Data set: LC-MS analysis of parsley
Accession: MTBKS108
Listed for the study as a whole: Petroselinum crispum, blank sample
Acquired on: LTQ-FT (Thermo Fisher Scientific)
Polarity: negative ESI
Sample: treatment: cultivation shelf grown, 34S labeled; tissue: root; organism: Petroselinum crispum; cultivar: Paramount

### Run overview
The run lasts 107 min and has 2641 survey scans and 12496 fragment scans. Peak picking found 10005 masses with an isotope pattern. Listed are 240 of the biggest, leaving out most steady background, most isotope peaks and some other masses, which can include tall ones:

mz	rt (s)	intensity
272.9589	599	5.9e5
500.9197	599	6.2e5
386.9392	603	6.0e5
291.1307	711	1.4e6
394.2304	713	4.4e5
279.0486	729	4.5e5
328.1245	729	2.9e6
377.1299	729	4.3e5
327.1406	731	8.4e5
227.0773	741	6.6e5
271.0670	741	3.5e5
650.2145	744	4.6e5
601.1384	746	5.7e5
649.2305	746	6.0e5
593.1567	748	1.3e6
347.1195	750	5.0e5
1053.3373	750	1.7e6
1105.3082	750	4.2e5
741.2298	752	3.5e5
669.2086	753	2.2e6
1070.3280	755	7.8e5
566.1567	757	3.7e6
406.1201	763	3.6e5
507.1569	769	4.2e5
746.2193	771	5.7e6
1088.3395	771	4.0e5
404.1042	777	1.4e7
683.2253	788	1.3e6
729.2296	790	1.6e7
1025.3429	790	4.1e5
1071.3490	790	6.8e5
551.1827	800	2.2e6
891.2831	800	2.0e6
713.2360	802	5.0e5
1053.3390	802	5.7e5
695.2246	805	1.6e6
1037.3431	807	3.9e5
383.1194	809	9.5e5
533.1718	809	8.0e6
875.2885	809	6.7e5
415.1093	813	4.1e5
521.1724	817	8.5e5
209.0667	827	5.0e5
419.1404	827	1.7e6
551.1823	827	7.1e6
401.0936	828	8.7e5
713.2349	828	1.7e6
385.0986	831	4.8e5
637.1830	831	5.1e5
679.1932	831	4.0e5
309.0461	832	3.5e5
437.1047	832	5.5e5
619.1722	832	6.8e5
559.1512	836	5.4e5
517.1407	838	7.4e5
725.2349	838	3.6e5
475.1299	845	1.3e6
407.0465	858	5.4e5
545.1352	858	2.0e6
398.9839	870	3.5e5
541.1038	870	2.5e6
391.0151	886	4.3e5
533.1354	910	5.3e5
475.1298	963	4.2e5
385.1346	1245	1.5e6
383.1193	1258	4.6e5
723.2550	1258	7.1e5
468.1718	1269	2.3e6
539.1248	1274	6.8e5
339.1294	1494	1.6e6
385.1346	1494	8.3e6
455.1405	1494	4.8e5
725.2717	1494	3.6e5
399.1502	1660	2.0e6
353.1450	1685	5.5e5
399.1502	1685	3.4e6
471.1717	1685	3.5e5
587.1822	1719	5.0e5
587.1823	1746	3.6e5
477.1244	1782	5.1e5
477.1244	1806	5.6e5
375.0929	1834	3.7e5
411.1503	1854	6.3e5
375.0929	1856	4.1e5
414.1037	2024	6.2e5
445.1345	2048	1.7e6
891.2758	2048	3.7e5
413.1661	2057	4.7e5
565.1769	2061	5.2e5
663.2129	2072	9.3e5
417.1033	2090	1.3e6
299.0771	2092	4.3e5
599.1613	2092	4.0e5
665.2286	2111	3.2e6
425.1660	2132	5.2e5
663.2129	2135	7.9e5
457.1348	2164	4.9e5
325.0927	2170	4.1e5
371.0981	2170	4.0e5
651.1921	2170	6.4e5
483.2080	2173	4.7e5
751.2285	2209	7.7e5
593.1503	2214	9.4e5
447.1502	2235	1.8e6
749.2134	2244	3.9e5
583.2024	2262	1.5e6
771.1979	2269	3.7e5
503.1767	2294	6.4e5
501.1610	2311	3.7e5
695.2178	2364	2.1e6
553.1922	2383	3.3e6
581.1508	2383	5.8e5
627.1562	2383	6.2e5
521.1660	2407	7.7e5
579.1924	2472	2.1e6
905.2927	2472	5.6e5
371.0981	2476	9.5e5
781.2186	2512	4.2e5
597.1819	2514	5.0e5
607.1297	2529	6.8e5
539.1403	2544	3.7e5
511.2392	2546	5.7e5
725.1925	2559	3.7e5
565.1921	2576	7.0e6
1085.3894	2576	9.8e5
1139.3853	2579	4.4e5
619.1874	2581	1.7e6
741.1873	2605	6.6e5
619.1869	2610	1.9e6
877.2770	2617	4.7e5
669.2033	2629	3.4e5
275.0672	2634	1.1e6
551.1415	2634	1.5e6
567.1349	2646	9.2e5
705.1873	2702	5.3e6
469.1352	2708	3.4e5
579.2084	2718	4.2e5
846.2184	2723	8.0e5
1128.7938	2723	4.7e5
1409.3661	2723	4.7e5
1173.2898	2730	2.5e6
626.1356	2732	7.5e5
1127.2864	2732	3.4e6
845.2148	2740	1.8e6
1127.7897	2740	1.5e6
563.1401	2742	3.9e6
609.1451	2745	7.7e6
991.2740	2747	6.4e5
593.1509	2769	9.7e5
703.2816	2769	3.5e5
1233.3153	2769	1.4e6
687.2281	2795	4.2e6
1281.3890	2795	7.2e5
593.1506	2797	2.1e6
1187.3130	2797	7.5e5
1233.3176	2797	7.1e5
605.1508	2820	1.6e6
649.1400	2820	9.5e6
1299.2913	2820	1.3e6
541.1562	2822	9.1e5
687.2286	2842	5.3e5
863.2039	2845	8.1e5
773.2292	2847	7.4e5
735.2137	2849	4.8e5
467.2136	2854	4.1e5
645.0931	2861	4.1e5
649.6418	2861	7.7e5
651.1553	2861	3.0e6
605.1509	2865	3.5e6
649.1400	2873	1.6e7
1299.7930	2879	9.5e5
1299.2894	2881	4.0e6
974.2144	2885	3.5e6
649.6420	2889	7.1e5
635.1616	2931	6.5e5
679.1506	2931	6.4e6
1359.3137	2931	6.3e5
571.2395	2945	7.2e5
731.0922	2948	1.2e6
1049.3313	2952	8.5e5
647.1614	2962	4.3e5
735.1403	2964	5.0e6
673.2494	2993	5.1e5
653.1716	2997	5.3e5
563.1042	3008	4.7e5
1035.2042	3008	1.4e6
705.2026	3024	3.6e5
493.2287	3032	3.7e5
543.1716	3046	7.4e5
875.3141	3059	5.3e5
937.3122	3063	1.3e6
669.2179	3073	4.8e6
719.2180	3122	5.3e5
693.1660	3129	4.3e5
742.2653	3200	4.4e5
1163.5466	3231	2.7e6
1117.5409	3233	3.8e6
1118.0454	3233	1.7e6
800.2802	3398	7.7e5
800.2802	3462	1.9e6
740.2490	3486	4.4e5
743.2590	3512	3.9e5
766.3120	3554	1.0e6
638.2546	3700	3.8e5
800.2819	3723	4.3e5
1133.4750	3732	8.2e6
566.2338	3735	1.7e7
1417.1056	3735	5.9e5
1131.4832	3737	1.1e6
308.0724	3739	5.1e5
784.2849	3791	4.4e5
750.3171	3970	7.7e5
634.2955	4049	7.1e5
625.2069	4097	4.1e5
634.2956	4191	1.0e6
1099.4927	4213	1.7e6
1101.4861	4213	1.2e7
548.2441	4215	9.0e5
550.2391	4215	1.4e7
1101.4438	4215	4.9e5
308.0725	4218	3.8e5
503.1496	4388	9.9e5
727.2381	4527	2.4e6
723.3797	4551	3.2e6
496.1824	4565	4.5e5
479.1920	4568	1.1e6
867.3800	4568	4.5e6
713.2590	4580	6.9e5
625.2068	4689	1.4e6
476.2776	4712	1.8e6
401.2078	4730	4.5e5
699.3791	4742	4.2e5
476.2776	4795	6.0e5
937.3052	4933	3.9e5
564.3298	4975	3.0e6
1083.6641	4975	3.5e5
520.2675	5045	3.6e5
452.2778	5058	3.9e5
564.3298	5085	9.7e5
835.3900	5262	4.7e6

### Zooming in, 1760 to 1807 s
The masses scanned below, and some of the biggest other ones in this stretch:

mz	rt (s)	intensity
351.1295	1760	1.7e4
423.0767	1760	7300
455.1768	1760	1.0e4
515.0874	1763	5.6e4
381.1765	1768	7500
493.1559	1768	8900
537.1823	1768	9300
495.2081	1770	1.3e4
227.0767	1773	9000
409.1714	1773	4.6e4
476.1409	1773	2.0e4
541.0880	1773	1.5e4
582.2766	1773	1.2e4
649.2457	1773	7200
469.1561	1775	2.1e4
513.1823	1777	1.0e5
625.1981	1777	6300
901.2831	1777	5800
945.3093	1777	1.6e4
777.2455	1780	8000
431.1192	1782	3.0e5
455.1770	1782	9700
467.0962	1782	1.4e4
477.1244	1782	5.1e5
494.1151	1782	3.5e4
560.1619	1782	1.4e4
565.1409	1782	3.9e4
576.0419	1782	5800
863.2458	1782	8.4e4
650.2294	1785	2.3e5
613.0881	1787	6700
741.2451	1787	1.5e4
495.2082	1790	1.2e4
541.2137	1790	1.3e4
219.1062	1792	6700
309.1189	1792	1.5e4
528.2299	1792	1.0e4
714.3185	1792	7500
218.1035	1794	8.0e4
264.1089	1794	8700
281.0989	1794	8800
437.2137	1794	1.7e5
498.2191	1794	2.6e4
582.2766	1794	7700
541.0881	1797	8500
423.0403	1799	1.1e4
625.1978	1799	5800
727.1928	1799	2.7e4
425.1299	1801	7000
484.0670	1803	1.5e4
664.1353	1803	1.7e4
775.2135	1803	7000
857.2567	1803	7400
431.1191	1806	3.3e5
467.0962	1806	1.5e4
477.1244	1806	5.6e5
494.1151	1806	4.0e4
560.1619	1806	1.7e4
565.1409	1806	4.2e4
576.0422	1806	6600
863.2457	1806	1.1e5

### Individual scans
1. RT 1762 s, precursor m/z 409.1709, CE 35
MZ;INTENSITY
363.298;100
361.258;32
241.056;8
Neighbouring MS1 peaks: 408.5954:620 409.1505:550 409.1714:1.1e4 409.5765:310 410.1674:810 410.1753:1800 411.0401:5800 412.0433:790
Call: Ion formula probably C17H29O11-. A better scan would help confirm this. Much of the strong signal is not assigned to this ion.

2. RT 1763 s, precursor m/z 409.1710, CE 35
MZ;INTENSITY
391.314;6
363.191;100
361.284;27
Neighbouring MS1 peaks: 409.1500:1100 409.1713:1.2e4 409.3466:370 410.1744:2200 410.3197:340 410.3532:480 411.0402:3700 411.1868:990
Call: Ion formula probably C17H29O11-. A better scan would help confirm this. Much of the strong signal is not assigned to this ion.

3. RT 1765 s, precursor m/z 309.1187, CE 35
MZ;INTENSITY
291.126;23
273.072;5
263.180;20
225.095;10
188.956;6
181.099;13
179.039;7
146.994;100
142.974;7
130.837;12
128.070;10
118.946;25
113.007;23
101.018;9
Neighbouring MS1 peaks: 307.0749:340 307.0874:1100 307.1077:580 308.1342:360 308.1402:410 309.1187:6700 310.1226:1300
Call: Ion formula probably C12H21O9-. This ion alone may not settle the call. Much of the strong signal is not assigned to this ion.

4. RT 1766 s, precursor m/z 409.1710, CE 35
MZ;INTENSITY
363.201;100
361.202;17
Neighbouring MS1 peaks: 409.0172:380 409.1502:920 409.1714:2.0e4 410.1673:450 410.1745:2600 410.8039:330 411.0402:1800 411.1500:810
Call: Ion formula probably C17H29O11-. A better scan would help confirm this. Much of the strong signal is not assigned to this ion.

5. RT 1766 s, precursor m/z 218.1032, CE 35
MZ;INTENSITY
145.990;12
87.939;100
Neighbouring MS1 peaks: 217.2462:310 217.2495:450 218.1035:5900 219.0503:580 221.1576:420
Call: Ion formula probably C9H16NO5-. Much of the strong signal is not assigned to this ion.

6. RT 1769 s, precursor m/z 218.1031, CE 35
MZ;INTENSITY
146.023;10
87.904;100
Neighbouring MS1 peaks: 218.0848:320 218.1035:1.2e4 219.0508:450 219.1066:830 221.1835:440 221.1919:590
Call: Ion formula probably C9H16NO5-. Much of the strong signal is not assigned to this ion.

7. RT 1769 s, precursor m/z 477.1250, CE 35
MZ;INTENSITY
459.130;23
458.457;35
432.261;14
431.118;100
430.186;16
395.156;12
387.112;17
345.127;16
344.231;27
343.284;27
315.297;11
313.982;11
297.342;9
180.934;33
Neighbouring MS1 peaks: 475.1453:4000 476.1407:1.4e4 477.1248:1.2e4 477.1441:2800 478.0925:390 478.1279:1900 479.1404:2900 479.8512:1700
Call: Ion formula probably C19H25O14-. Much of the strong signal is not assigned to this ion.

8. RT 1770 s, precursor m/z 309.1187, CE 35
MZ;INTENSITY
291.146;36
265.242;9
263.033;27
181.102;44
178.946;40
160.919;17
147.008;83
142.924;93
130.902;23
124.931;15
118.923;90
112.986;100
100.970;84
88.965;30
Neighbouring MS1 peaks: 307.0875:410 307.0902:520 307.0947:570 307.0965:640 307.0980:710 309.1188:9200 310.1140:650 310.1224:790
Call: Ion formula probably C12H21O9-. This ion alone may not settle the call. Much of the strong signal is not assigned to this ion.

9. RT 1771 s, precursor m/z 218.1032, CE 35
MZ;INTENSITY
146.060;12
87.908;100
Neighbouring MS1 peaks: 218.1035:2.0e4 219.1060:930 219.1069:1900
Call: Composition C9H16NO5-; not identified further. A better scan would help confirm this. Much of the strong signal is not assigned to this ion.

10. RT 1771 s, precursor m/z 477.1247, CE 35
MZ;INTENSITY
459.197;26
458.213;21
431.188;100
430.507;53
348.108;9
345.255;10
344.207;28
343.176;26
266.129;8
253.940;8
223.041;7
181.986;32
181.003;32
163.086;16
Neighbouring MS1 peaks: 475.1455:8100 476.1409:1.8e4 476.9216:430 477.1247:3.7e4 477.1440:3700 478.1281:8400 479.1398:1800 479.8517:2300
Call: Ion formula probably C19H25O14-. A better scan would help confirm this. Much of the strong signal is not assigned to this ion.

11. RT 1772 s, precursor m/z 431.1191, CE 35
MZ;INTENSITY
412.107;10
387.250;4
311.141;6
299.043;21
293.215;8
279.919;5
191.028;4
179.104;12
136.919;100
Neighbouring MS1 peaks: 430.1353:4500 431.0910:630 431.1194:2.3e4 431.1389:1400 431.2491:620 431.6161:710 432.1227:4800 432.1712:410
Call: Comes out with scan 7, and the two masses fit one molecule, C18H24O12, as [M+HCOO]- there and [M-H]- here. So this ion is probably C18H23O12-.

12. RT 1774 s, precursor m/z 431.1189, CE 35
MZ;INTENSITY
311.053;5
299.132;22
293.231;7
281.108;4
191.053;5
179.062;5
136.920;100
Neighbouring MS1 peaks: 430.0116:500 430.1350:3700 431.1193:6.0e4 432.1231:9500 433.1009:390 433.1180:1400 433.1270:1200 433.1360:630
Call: Appears at about the same time as scan 7, and together they fit one molecule, C18H24O12, as [M+HCOO]- there and [M-H]- here. So this ion is probably C18H23O12-.

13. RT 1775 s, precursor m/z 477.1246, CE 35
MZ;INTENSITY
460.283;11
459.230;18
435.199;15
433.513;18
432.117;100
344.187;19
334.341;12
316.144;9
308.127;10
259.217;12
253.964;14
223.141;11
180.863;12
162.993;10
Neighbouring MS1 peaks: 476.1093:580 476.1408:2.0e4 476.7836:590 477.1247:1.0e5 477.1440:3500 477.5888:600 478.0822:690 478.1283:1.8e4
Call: Ion formula probably C19H25O14-. A better scan would help confirm this. Much of the strong signal is not assigned to this ion.

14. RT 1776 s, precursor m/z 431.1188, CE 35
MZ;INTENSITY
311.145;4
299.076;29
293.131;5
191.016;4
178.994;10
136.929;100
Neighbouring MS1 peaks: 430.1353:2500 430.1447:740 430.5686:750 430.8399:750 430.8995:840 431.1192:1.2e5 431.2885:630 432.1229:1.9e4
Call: Comes out with scan 7, and the two masses fit one molecule, C18H24O12, as [M+HCOO]- there and [M-H]- here. So this ion is probably C18H23O12-.

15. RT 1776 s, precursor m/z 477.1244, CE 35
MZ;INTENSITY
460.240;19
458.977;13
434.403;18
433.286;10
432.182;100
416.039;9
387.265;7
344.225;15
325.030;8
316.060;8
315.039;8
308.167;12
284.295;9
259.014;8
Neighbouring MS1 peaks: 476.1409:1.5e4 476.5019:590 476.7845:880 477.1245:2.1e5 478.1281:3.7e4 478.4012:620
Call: Ion formula probably C19H25O14-. A better scan would help confirm this. Much of the strong signal is not assigned to this ion.

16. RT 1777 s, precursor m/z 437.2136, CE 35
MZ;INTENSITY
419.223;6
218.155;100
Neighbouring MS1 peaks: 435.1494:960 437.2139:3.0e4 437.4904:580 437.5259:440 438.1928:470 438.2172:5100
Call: Tentative formulas, best first: C18H33N2O10- 0.52. The first would be C18H34N2O10 as [M-H]-. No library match.

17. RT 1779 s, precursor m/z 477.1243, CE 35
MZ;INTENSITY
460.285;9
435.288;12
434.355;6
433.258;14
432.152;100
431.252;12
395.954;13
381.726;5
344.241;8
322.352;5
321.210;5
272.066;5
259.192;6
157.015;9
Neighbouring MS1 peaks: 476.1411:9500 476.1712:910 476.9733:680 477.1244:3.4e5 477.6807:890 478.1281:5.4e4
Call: Ion formula probably C19H25O14-. A better scan would help confirm this. Much of the strong signal is not assigned to this ion.

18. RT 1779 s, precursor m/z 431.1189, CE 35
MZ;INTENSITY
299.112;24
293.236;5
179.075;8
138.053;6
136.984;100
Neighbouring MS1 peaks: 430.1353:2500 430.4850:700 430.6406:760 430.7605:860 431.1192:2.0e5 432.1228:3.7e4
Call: Comes out with scan 7, and together they fit one molecule, C18H24O12, as [M+HCOO]- there and [M-H]- here. That would make the ion C18H23O12-.

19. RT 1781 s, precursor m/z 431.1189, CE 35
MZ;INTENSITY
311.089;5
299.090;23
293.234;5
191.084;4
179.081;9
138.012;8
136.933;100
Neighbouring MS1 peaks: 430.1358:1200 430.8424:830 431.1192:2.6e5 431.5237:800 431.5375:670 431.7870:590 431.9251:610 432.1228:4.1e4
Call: This mass peaks at the same time as that of scan 7, and together they fit one molecule, C18H24O12, as [M+HCOO]- there and [M-H]- here. The ion is then C18H23O12-.

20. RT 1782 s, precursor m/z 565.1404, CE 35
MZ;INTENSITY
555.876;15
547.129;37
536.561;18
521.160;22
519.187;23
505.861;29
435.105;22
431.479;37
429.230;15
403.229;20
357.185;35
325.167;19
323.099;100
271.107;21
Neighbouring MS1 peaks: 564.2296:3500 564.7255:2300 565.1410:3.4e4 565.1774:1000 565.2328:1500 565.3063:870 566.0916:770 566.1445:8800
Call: Ion formula probably C22H29O17-. A better scan would help confirm this. Much of the strong signal is not assigned to this ion.

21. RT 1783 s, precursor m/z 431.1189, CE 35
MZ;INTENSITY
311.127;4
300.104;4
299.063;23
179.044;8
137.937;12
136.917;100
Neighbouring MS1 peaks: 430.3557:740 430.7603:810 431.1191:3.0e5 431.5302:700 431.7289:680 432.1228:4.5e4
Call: This mass peaks at the same time as that of scan 7, and together they fit one molecule, C18H24O12, as [M+HCOO]- there and [M-H]- here. The ion is then C18H23O12-.

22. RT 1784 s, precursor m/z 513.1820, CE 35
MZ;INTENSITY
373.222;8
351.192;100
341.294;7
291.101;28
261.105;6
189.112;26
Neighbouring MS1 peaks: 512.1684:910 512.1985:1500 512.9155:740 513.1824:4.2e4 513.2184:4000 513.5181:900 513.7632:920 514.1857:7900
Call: Tentative formulas, best first: C28H28F3N2O2S- 0.58. The first would be C28H29F3N2O2S as [M-H]-. Under C28H28F3N2O2S-: fragments: 261.105 C14H14FN2O2-, 189.112 C10H18FS-. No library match.

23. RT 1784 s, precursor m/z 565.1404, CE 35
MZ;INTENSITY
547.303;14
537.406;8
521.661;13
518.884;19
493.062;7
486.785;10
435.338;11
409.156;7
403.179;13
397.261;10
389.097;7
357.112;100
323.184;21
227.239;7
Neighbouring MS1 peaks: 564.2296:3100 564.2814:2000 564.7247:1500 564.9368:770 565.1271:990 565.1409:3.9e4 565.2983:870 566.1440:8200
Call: Ion formula probably C22H29O17-. A better scan would help confirm this.

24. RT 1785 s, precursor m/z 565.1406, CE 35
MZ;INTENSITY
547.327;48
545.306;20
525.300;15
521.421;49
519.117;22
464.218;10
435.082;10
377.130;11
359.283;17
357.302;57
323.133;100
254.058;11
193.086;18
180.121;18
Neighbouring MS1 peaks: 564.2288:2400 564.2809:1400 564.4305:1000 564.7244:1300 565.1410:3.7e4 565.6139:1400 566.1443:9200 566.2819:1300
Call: Ion formula probably C22H29O17-. A better scan would help confirm this. Much of the strong signal is not assigned to this ion.

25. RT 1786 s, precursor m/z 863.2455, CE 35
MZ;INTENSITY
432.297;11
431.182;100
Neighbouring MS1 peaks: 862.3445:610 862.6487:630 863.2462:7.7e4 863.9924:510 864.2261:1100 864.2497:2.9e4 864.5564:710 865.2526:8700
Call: This mass peaks at the same time as that of scan 7, and together they fit one molecule, C18H24O12, as [M+HCOO]- there and [2M-H]- here. The ion is then C36H47O24-.
Peak formulas, by exact mass:
  431.182 C34H23-

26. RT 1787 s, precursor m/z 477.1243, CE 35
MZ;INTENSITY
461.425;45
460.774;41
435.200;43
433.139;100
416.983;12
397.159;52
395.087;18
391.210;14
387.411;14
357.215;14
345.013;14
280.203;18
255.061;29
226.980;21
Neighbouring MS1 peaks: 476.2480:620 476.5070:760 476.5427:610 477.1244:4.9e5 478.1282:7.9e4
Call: Ion formula probably C19H25O14-. A better scan would help confirm this. Much of the strong signal is not assigned to this ion.

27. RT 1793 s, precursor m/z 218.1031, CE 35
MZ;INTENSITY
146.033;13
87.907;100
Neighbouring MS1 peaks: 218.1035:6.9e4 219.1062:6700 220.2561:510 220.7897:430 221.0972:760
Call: Ion formula probably C9H16NO5-. Much of the strong signal is not assigned to this ion.

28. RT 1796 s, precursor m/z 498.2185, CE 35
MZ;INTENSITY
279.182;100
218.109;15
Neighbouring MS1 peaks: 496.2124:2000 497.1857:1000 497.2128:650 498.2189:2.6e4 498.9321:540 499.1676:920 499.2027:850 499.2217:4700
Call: Tentative formulas, best first: C28H31F3N3S- 0.56. The first would be C28H32F3N3S as [M-H]-. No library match.

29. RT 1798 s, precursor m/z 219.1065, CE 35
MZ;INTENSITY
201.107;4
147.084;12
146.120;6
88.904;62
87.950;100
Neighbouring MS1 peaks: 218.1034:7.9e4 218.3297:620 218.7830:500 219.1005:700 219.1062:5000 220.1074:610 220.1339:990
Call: Ion formula probably C9H16NO5-. The selected precursor is its M+1 isotope peak.

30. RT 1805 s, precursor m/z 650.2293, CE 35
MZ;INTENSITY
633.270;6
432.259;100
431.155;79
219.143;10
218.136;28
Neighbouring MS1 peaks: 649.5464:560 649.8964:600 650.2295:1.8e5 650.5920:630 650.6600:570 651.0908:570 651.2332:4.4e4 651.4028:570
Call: Tentative formulas, best first: C31H42NO10P2- 0.35. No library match.

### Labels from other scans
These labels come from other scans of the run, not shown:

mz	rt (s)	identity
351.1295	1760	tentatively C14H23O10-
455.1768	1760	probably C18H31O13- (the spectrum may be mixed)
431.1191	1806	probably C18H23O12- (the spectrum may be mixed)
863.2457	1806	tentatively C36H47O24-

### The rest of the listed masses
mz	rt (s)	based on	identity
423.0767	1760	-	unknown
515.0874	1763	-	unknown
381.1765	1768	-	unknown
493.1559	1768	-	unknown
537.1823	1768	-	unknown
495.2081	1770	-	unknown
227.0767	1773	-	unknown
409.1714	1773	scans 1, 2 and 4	tentatively C17H29O11- (the spectrum may be mixed)
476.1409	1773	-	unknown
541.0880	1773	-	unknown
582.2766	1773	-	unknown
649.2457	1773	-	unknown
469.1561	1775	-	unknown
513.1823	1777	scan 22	unknown
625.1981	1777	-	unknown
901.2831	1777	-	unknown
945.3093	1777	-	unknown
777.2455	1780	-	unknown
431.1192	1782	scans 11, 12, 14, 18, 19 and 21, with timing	probably [M-H]- of the molecule that gives 477.1244 (tentatively C18H24O12)
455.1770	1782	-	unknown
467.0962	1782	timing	probably [M+Cl]- of the molecule that gives 477.1244 (tentatively C18H24O12)
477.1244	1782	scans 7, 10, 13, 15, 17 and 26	tentatively C19H25O14- (the spectrum may be mixed), which with 431.1192, 467.0962, 494.1151 and 863.2458 fits [M+HCOO]- of C18H24O12
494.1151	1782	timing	probably [M+NO3]- of the molecule that gives 477.1244 (tentatively C18H24O12)
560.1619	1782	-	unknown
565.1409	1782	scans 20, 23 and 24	tentatively C22H29O17- (the spectrum may be mixed)
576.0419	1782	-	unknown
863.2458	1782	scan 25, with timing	probably [2M-H]- of the molecule that gives 477.1244 (tentatively C18H24O12)
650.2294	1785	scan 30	unknown
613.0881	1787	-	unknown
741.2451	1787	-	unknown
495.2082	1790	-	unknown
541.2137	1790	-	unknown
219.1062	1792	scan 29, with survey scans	probably an isotope peak of 218.1035
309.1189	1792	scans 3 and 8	tentatively C12H21O9- (the spectrum may be mixed)
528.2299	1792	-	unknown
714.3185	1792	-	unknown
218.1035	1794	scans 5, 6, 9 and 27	tentatively C9H16NO5- (the spectrum may be mixed), which with 264.1089 and 281.0989 fits [M-H]- of C9H17NO5
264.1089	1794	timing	probably [M+HCOO]- of the molecule that gives 218.1035 (tentatively C9H17NO5)
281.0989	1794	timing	probably [M+NO3]- of the molecule that gives 218.1035 (tentatively C9H17NO5)
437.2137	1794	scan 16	unknown
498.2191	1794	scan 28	unknown
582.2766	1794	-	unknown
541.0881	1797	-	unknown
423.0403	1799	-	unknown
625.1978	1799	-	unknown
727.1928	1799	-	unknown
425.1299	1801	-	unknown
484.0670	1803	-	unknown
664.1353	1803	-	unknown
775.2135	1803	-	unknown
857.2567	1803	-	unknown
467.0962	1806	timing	probably [M+Cl]- of the molecule that gives 431.1191 (C18H24O12)
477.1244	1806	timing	probably [M+HCOO]- of the molecule that gives 431.1191 (C18H24O12)
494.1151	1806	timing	probably [M+NO3]- of the molecule that gives 431.1191 (C18H24O12)
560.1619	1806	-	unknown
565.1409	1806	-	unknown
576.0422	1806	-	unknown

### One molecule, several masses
- At 1782 s, 5 masses probably come from one molecule, C18H24O12: 477.1244 [M+HCOO]-, 431.1192 [M-H]-, 467.0962 [M+Cl]-, 494.1151 [M+NO3]- and 863.2458 [2M-H]-.
- At 1794 s, 3 masses probably come from one molecule, C9H17NO5: 218.1035 [M-H]-, 264.1089 [M+HCOO]- and 281.0989 [M+NO3]-.
- At 1806 s, 4 masses probably come from one molecule, C18H24O12: 431.1191 [M-H]-, 477.1244 [M+HCOO]-, 467.0962 [M+Cl]- and 494.1151 [M+NO3]-.